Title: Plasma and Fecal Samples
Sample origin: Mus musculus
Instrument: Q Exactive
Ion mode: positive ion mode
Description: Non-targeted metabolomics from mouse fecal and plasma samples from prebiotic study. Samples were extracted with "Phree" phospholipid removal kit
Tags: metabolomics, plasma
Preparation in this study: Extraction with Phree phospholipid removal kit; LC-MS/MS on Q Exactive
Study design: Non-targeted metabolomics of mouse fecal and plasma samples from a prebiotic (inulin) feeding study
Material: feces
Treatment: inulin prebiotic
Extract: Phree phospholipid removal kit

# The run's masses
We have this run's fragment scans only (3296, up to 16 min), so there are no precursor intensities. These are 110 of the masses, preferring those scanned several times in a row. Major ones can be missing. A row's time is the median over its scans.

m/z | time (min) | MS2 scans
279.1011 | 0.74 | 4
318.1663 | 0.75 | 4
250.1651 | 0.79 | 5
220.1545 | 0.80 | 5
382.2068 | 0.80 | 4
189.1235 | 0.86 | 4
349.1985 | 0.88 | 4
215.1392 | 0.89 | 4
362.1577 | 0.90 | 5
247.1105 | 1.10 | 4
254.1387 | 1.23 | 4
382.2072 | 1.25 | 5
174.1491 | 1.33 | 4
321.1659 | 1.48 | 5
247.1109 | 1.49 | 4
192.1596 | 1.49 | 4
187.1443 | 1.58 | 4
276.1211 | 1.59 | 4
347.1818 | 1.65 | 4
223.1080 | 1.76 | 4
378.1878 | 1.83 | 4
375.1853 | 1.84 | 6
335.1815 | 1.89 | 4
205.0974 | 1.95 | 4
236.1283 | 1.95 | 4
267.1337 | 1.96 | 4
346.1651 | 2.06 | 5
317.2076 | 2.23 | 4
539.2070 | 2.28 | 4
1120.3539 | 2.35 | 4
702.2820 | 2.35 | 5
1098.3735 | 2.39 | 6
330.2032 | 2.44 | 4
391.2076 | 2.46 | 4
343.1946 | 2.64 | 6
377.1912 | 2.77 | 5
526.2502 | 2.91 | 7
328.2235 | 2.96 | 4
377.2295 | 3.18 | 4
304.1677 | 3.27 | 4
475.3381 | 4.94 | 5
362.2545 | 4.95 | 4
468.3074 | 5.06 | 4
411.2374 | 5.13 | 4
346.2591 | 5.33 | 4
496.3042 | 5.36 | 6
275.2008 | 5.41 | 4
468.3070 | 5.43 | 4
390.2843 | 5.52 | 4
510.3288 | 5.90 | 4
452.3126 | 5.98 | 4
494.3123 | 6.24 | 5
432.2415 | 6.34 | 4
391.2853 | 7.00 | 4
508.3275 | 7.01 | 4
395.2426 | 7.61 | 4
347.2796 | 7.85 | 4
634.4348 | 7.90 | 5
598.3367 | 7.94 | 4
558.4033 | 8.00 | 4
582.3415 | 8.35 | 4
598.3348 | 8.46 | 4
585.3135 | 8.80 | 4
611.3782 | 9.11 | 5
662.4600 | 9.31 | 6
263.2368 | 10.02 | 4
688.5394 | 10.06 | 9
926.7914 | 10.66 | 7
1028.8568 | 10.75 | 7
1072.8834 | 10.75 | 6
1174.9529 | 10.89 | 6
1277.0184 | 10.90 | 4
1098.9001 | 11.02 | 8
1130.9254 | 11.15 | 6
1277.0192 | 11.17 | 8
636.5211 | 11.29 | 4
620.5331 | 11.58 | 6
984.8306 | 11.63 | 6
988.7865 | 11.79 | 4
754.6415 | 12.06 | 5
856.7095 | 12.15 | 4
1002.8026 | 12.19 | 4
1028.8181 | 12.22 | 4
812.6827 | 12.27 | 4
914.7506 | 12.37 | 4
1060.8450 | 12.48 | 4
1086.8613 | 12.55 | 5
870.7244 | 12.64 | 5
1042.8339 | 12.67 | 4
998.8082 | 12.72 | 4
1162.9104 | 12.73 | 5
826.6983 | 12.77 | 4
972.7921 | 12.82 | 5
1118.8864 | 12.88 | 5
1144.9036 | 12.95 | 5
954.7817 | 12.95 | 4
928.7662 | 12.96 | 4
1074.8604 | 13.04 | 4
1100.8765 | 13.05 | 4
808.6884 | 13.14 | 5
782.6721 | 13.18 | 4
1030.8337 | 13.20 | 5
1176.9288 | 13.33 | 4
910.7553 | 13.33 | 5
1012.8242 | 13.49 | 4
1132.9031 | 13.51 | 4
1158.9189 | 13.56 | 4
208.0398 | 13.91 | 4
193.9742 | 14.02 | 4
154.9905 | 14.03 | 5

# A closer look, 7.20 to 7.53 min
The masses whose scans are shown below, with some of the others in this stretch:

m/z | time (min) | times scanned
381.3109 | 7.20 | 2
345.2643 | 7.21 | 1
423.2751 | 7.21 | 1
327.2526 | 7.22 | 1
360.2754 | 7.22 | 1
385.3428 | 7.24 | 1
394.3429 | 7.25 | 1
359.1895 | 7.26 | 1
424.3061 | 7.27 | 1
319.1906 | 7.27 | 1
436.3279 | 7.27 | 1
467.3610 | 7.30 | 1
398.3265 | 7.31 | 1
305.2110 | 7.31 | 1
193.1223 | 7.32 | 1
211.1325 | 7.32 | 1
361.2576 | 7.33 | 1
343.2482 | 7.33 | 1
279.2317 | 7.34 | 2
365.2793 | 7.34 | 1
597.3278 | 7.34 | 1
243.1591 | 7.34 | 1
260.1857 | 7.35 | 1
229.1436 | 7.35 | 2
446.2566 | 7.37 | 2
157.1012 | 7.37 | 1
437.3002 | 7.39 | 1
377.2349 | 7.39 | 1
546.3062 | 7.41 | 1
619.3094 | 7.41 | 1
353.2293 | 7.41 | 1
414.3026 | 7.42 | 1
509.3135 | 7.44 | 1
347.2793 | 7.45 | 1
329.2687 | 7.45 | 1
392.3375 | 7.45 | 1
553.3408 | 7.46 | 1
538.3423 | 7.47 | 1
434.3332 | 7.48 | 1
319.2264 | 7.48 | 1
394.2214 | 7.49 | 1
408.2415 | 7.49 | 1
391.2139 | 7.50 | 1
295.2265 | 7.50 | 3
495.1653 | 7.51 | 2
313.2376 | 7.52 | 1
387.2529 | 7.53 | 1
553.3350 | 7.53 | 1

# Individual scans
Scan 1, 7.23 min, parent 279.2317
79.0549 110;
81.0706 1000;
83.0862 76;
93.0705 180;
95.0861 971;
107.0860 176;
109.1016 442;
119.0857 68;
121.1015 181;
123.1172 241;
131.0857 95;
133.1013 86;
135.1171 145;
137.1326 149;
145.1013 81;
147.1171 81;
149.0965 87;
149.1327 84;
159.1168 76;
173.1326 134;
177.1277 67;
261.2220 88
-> C18H30O2, seen as [M+H]+: FA 18:3. Compound class: fatty acid.
Fragment ions: 261.2220 C18H29O+ loss of H2O; 177.1277 C12H17O+ loss of C6H14O; 149.1327 C11H17+ loss of C7H14O2; 149.0965 C10H13O+ loss of C8H18O; 147.1171 C11H15+ loss of C7H16O2; 145.1013 C11H13+; 137.1326 C10H17+ loss of C8H14O2; 135.1171 C10H15+ loss of C8H16O2; 133.1013 C10H13+ loss of C8H18O2; 131.0857 C10H11+; 123.1172 C9H15+ loss of C9H16O2; 121.1015 C9H13+ loss of C9H18O2; 119.0857 C9H11+ loss of C9H20O2; 109.1016 C8H13+ loss of C10H18O2; 107.0860 C8H11+ loss of C10H20O2; 95.0861 C7H11+ loss of C11H20O2; 93.0705 C7H9+ loss of C11H22O2; 83.0862 C6H11+ loss of C12H20O2; 81.0706 C6H9+ loss of C12H22O2; 79.0549 C6H7+

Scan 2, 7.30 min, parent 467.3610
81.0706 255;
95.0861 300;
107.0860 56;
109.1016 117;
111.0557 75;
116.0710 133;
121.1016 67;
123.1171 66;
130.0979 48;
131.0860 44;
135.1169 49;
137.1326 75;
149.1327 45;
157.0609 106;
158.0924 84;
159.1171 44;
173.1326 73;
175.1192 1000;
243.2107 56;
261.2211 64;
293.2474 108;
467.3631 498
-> Low-mass fragments fit 173.1326 C13H17+, 158.0924 C6H12N3O2+, 157.0609 C6H9N2O3+, 137.1326 C10H17+, 123.1171 C9H15+, 121.1016 C9H13+, 116.0710 C5H10NO2+, 111.0557 C5H7N2O+, 109.1016 C8H13+, 107.0860 C8H11+, 95.0861 C7H11+, 81.0706 C6H9+.

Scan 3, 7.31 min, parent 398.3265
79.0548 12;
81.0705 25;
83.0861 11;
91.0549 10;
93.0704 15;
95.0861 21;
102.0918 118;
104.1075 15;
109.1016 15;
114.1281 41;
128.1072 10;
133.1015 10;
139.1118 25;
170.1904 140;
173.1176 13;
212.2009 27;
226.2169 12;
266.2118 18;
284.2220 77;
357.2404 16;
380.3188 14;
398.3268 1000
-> Best ion formula, uncertain: C23H44NO4+. This scan alone may not settle the call. Confidence 0.78.
Fragment ions: 398.3268 precursor; 380.3188 C23H42NO3+ loss of H2O; 284.2220 C16H30NO3+ loss of C7H14O; 266.2118 C16H28NO2+ loss of C7H16O2; 226.2169 C14H28NO+ loss of C9H16O3; 212.2009 C13H26NO+ loss of C10H18O3; 173.1176 C9H17O3+; 170.1904 C11H24N+; 139.1118 C9H15O+; 133.1015 C10H13+; 128.1072 C7H14NO+; 114.1281 C7H16N+; 109.1016 C8H13+; 104.1075 C5H14NO+; 102.0918 C5H12NO+; 95.0861 C7H11+; 93.0704 C7H9+; 91.0549 C7H7+; 83.0861 C6H11+; 81.0705 C6H9+; 79.0548 C6H7+

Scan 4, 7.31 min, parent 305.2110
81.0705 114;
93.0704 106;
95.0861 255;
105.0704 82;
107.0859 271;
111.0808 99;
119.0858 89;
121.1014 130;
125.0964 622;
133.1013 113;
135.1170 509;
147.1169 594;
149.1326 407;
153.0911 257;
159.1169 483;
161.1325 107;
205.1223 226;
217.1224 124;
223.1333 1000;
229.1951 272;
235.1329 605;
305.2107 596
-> Composition C19H29O3+; not identified further. Confidence 1.00.
Fragment ions: 305.2107 precursor; 235.1329 C14H19O3+ loss of C5H10; 229.1951 C17H25+ loss of C2H4O3; 223.1333 C13H19O3+ loss of C6H10; 217.1224 C14H17O2+ loss of C5H12O; 205.1223 C13H17O2+ loss of C6H12O; 161.1325 C12H17+ loss of C7H12O3; 159.1169 C12H15+ loss of C7H14O3; 153.0911 C9H13O2+ loss of C10H16O; 149.1326 C11H17+ loss of C8H12O3; 147.1169 C11H15+ loss of C8H14O3; 135.1170 C10H15+ loss of C9H14O3; 133.1013 C10H13+ loss of C9H16O3; 125.0964 C8H13O+ loss of C11H16O2; 121.1014 C9H13+ loss of C10H16O3; 119.0858 C9H11+ loss of C10H18O3; 111.0808 C7H11O+ loss of C12H18O2; 107.0859 C8H11+ loss of C11H18O3; 105.0704 C8H9+; 95.0861 C7H11+; 93.0704 C7H9+; 81.0705 C6H9+

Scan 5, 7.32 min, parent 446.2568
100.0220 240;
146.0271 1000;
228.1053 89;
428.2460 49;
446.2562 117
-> Ranked ion formulas (unconfirmed): C22H40NO6S+, score 0.89. The first would be C22H39NO6S as [M+H]+. Assuming C22H40NO6S+: assigned product ions: 428.2460 C22H38NO5S+, 228.1053 C11H18NO2S+, 146.0271 C5H8NO2S+, 100.0220 C4H6NS+.

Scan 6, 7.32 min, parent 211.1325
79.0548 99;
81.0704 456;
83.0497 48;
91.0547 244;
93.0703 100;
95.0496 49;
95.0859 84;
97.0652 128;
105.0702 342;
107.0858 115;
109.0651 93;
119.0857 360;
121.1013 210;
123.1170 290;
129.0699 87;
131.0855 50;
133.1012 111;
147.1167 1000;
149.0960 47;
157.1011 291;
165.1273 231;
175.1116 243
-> A weak lead: FA 12:2;O2, C12H20O4, [M+H-H2O]+. Confidence 0.50.
Fragment ions: 175.1116 C12H15O+ loss of 2 H2O; 165.1273 C11H17O+ loss of CH2O2; 157.1011 C12H13+ loss of 3 H2O; 149.0960 C10H13O+ loss of C2H6O2; 147.1167 C11H15+ loss of CH2O2 + H2O; 133.1012 C10H13+ loss of C2H6O3; 131.0855 C10H11+; 129.0699 C10H9+; 123.1170 C9H15+ loss of C3H4O3; 121.1013 C9H13+ loss of C3H6O3; 119.0857 C9H11+ loss of C3H8O3; 109.0651 C7H9O+ loss of C5H10O2; 107.0858 C8H11+ loss of C4H8O3; 105.0702 C8H9+ loss of C4H10O3; 97.0652 C6H9O+ loss of C6H10O2; 95.0859 C7H11+ loss of C5H8O3; 95.0496 C6H7O+ loss of C6H12O2; 93.0703 C7H9+ loss of C5H10O3; 91.0547 C7H7+ loss of C5H12O3; 83.0497 C5H7O+ loss of C7H12O2; 81.0704 C6H9+ loss of C6H10O3; 79.0548 C6H7+ loss of C6H12O3

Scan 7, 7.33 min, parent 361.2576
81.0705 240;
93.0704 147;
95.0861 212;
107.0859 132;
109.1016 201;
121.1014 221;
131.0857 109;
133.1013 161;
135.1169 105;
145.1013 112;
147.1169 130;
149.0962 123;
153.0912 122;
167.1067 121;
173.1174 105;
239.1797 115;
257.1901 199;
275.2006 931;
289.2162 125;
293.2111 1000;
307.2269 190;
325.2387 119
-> Likely formula C19H36O6 ([M+H]+, ion C19H37O6+). Confidence 0.95. Class: Fatty Acyls.
Fragment ions: 325.2387 C19H33O4+ loss of 2 H2O; 307.2269 C19H31O3+ loss of 3 H2O; 293.2111 C18H29O3+; 289.2162 C19H29O2+; 275.2006 C18H27O2+; 257.1901 C18H25O+; 173.1174 C9H17O3+ loss of C10H20O3; 167.1067 C10H15O2+; 153.0912 C9H13O2+; 149.0962 C10H13O+; 147.1169 C11H15+; 145.1013 C11H13+; 135.1169 C10H15+; 133.1013 C10H13+; 131.0857 C10H11+; 121.1014 C9H13+; 109.1016 C8H13+; 107.0859 C8H11+; 95.0861 C7H11+; 93.0704 C7H9+; 81.0705 C6H9+

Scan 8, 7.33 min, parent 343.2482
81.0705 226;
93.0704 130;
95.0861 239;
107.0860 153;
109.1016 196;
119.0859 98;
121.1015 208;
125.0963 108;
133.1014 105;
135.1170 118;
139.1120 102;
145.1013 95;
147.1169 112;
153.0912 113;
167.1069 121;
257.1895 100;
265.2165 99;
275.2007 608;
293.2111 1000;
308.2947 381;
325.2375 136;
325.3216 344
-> Likely formula C19H34O5 ([M+H]+, ion C19H35O5+). Confidence 0.87.
Fragment ions: 325.2375 C19H33O4+ loss of H2O; 293.2111 C18H29O3+; 275.2007 C18H27O2+; 265.2165 C17H29O2+ loss of C2H6O3; 257.1895 C18H25O+; 167.1069 C10H15O2+ loss of C9H20O3; 153.0912 C9H13O2+ loss of C10H22O3; 147.1169 C11H15+; 145.1013 C11H13+; 139.1120 C9H15O+; 135.1170 C10H15+; 133.1014 C10H13+; 125.0963 C8H13O+; 121.1015 C9H13+; 119.0859 C9H11+; 109.1016 C8H13+; 107.0860 C8H11+; 95.0861 C7H11+; 93.0704 C7H9+; 81.0705 C6H9+
Candidates for C19H34O5 [M+H]+, with the chance of each: 13-Hydroxy-9-methoxy-10-oxo-11-octadecenoic acid, CCCCCC(O)C=CC(=O)C(CCCCCCCC(=O)O)OC (9%); something else (91%)

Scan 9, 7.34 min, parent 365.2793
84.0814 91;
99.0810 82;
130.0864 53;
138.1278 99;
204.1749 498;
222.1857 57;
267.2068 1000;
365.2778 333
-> Likely formula C21H36N2O3 ([M+H]+, ion C21H37N2O3+). Confidence 0.84. Class: Carboxylic acids and derivatives.
Fragment ions: 365.2778 precursor; 267.2068 C15H27N2O2+ loss of C6H10O; 222.1857 C14H24NO+ loss of C7H13NO2; 204.1749 C14H22N+ loss of C7H15NO3; 138.1278 C9H16N+; 130.0864 C6H12NO2+; 99.0810 C6H11O+; 84.0814 C5H10N+

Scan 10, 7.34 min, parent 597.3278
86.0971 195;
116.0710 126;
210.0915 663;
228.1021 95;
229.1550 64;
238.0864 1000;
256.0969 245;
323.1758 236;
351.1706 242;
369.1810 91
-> Low-mass fragments fit 116.0710 C5H10NO2+, 86.0971 C5H12N+.

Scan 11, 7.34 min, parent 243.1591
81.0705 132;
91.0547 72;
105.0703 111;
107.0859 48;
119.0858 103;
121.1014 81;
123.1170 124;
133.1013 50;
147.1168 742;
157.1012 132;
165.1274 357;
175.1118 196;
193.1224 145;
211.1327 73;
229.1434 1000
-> A weak lead: FA 12:2;O2 methyl ester, C13H22O4, [M+H]+. Confidence 0.55.
Fragment ions: 229.1434 C12H21O4+ loss of CH2; 211.1327 C12H19O3+ loss of CH4O; 193.1224 C12H17O2+; 175.1118 C12H15O+; 165.1274 C11H17O+ loss of C2H6O3; 157.1012 C12H13+; 147.1168 C11H15+; 133.1013 C10H13+; 123.1170 C9H15+ loss of C4H8O4; 121.1014 C9H13+ loss of C4H10O4; 119.0858 C9H11+; 107.0859 C8H11+ loss of C5H12O4; 105.0703 C8H9+; 91.0547 C7H7+; 81.0705 C6H9+ loss of C7H14O4

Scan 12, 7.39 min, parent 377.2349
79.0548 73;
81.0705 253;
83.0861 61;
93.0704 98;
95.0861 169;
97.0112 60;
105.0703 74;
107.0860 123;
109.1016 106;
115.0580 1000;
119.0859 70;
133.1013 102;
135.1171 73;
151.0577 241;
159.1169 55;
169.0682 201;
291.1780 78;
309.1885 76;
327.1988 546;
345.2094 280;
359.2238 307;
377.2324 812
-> Mass differences fit H2O to 359.2238, CH4O to 345.2094. Low-mass fragments fit 159.1169 C12H15+, 135.1171 C10H15+, 133.1013 C10H13+, 119.0859 C9H11+, 109.1016 C8H13+, 107.0860 C8H11+, 105.0703 C8H9+, 95.0861 C7H11+, 93.0704 C7H9+, 83.0861 C6H11+, 81.0705 C6H9+, 79.0548 C6H7+.

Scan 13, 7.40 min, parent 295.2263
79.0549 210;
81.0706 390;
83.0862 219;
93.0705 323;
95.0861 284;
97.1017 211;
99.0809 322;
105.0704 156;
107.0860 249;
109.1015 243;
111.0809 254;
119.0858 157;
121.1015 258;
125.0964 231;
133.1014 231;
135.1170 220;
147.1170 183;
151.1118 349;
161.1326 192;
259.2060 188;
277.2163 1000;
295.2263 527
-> Likely formula C18H30O3 ([M+H]+, ion C18H31O3+). Confidence 0.95. Class: Fatty Acyls.
Fragment ions: 295.2263 precursor; 277.2163 C18H29O2+ loss of H2O; 259.2060 C18H27O+ loss of 2 H2O; 161.1326 C12H17+ loss of C6H14O3; 151.1118 C10H15O+ loss of C8H16O2; 147.1170 C11H15+ loss of C7H16O3; 135.1170 C10H15+ loss of C8H16O3; 133.1014 C10H13+ loss of C8H18O3; 125.0964 C8H13O+ loss of C10H18O2; 121.1015 C9H13+ loss of C9H18O3; 119.0858 C9H11+ loss of C9H20O3; 111.0809 C7H11O+ loss of C11H20O2; 109.1015 C8H13+ loss of C10H18O3; 107.0860 C8H11+ loss of C10H20O3; 105.0704 C8H9+ loss of C10H22O3; 99.0809 C6H11O+ loss of C12H20O2; 97.1017 C7H13+ loss of C11H18O3; 95.0861 C7H11+; 93.0705 C7H9+; 83.0862 C6H11+; 81.0706 C6H9+; 79.0549 C6H7+

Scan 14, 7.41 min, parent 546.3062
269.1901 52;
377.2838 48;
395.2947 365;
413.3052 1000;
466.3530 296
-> Composition C27H48NO8S+; not identified further.

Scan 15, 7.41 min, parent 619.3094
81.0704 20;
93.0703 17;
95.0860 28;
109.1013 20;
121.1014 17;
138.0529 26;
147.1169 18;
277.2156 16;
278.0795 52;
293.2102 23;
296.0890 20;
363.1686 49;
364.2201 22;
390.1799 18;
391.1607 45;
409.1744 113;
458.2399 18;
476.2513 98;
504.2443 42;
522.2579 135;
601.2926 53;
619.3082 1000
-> Low-mass fragments fit 147.1169 C11H15+, 121.1014 C9H13+, 109.1013 C8H13+, 95.0860 C7H11+, 93.0703 C7H9+, 81.0704 C6H9+.

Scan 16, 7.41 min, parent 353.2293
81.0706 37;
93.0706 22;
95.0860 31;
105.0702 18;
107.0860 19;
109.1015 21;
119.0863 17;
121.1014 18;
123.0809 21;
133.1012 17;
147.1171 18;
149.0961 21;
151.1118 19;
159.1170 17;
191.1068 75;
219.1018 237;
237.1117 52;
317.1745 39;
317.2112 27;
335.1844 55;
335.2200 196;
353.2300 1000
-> Best ion formula, uncertain: C18H34NaO5+. Another ion of the same compound would help confirm this.

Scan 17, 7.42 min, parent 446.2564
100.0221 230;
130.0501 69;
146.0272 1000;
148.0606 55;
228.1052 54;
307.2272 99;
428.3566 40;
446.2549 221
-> Ranked ion formulas (unconfirmed): C22H40NO6S+, score 0.82. The first would be C22H39NO6S as [M+H]+. Assuming C22H40NO6S+: assigned product ions: 307.2272 C19H31O3+, 228.1052 C11H18NO2S+, 148.0606 C5H10NO4+, 146.0272 C5H8NO2S+, 130.0501 C5H8NO3+, 100.0221 C4H6NS+.

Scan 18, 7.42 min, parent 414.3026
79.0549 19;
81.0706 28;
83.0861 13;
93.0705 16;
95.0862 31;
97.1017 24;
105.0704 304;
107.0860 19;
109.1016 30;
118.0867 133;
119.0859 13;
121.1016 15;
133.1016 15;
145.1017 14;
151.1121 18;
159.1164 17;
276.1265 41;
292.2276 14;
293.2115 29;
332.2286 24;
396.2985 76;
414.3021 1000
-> Ranked ion formulas (unconfirmed): C23H44NO3S+, score 0.21. Low-mass fragments fit 159.1164 C12H15+, 151.1121 C10H15O+, 118.0867 C5H12NO2+, 109.1016 C8H13+, 107.0860 C8H11+, 105.0704 C8H9+, 97.1017 C7H13+, 95.0862 C7H11+, 93.0705 C7H9+, 81.0706 C6H9+, 79.0549 C6H7+.

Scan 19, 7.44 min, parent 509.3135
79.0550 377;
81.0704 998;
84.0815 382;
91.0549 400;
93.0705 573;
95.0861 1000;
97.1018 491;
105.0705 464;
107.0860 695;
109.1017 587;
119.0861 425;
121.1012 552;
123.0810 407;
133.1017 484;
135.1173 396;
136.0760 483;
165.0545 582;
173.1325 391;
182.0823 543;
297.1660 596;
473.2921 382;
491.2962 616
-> Mass differences fit 2 H2O to 473.2921. Low-mass fragments fit 173.1325 C13H17+, 136.0760 C8H10NO+, 135.1173 C10H15+, 133.1017 C10H13+, 123.0810 C8H11O+, 121.1012 C9H13+, 119.0861 C9H11+, 109.1017 C8H13+, 107.0860 C8H11+, 105.0705 C8H9+, 97.1018 C7H13+, 95.0861 C7H11+, 93.0705 C7H9+, 91.0549 C7H7+, 84.0815 C5H10N+, 81.0704 C6H9+, 79.0550 C6H7+.

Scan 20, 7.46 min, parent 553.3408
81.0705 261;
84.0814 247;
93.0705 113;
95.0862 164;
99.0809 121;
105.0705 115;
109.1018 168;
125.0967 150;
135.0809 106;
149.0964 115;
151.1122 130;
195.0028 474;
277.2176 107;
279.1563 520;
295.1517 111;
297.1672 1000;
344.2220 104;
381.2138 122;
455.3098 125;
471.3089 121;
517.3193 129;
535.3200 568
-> Mass differences fit 2 H2O to 517.3193. Low-mass fragments fit 151.1122 C10H15O+, 149.0964 C10H13O+, 135.0809 C9H11O+, 125.0967 C8H13O+, 109.1018 C8H13+, 105.0705 C8H9+, 99.0809 C6H11O+, 95.0862 C7H11+, 93.0705 C7H9+, 84.0814 C5H10N+, 81.0705 C6H9+.

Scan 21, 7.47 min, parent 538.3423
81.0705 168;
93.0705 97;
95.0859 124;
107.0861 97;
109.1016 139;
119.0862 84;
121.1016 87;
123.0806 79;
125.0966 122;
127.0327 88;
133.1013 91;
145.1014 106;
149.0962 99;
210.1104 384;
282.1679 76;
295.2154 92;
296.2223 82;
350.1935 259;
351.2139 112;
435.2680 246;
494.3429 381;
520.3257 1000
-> Low-mass fragments fit 145.1014 C11H13+, 133.1013 C10H13+, 125.0966 C8H13O+, 121.1016 C9H13+, 119.0862 C9H11+, 109.1016 C8H13+, 107.0861 C8H11+, 95.0859 C7H11+, 93.0705 C7H9+, 81.0705 C6H9+.

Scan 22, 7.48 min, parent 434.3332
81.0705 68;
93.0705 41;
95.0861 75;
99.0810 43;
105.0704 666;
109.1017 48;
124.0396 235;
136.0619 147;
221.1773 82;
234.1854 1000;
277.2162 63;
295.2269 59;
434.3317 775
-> Low-mass fragments fit 124.0396 C6H6NO2+, 105.0704 C8H9+, 95.0861 C7H11+, 81.0705 C6H9+.

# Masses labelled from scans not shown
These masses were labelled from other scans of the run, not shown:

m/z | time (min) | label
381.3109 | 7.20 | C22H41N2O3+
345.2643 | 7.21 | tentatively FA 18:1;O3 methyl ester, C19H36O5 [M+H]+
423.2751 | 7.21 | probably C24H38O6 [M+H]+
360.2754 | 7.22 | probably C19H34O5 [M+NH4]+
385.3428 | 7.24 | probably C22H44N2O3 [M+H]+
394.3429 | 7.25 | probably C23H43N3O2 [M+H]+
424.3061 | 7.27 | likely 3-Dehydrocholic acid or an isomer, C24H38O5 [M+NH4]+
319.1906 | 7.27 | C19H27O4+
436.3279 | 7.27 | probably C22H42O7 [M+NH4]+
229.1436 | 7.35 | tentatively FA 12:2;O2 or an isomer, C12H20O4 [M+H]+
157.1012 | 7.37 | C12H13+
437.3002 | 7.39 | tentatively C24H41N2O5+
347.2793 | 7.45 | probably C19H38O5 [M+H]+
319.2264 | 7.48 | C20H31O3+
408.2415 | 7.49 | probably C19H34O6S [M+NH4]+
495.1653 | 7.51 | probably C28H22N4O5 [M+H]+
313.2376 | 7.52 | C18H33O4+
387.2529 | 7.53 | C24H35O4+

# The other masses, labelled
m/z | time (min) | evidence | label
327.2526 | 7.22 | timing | probably [M+H-H2O]+ of the molecule that gives 345.2643 (tentatively FA 18:1;O3 methyl ester)
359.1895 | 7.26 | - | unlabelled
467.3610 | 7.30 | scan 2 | unlabelled
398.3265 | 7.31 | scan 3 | tentatively C23H44NO4+
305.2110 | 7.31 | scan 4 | C19H29O3+
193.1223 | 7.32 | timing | probably [M+H-2H2O]+ of the molecule that gives 229.1436 (tentatively FA 12:2;O2 or an isomer)
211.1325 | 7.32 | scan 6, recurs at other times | tentatively FA 12:2;O2, C12H20O4 [M+H-H2O]+ (perhaps background, or a peak's tail)
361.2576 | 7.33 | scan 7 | probably C19H36O6 [M+H]+
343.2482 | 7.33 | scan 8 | probably C19H34O5 [M+H]+
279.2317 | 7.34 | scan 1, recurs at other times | putatively FA 18:3, C18H30O2 [M+H]+ (perhaps background, or a peak's tail)
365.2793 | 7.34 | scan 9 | probably C21H36N2O3 [M+H]+
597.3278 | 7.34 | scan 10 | unlabelled
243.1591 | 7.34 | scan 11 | tentatively FA 12:2;O2 methyl ester, C13H22O4 [M+H]+
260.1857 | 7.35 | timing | probably [M+NH4]+ of the molecule that gives 243.1591 (tentatively FA 12:2;O2 methyl ester)
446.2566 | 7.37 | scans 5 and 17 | unlabelled
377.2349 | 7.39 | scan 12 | unlabelled
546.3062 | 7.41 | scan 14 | probably C27H48NO8S+
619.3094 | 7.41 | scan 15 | unlabelled
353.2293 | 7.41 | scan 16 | tentatively C18H34NaO5+
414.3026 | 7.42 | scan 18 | unlabelled
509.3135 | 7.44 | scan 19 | unlabelled
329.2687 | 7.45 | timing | probably [M+H-H2O]+ of the molecule that gives 347.2793 (C19H38O5)
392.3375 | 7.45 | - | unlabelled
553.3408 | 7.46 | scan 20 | unlabelled
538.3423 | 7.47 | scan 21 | unlabelled
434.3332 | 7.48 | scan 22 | unlabelled
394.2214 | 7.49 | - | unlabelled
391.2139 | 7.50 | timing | probably [M+H]+ of the molecule that gives 408.2415 (C19H34O6S)
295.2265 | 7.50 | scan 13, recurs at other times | probably C18H30O3 [M+H]+ (perhaps background, or a peak's tail)
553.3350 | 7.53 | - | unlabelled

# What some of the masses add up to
- At 7.21 min, 2 masses probably come from one molecule, tentatively FA 18:1;O3 methyl ester (C19H36O5): 345.2643 [M+H]+ and 327.2526 [M+H-H2O]+.
- At 7.34 min, 2 masses probably come from one molecule, tentatively FA 12:2;O2 methyl ester (C13H22O4): 243.1591 [M+H]+ and 260.1857 [M+NH4]+.
- At 7.35 min, 2 masses probably come from one molecule, tentatively FA 12:2;O2 or an isomer (C12H20O4): 229.1436 [M+H]+ and 193.1223 [M+H-2H2O]+.
- At 7.45 min, 2 masses probably come from one molecule, C19H38O5: 347.2793 [M+H]+ and 329.2687 [M+H-H2O]+.
- At 7.49 min, 2 masses probably come from one molecule, C19H34O6S: 408.2415 [M+NH4]+ and 391.2139 [M+H]+.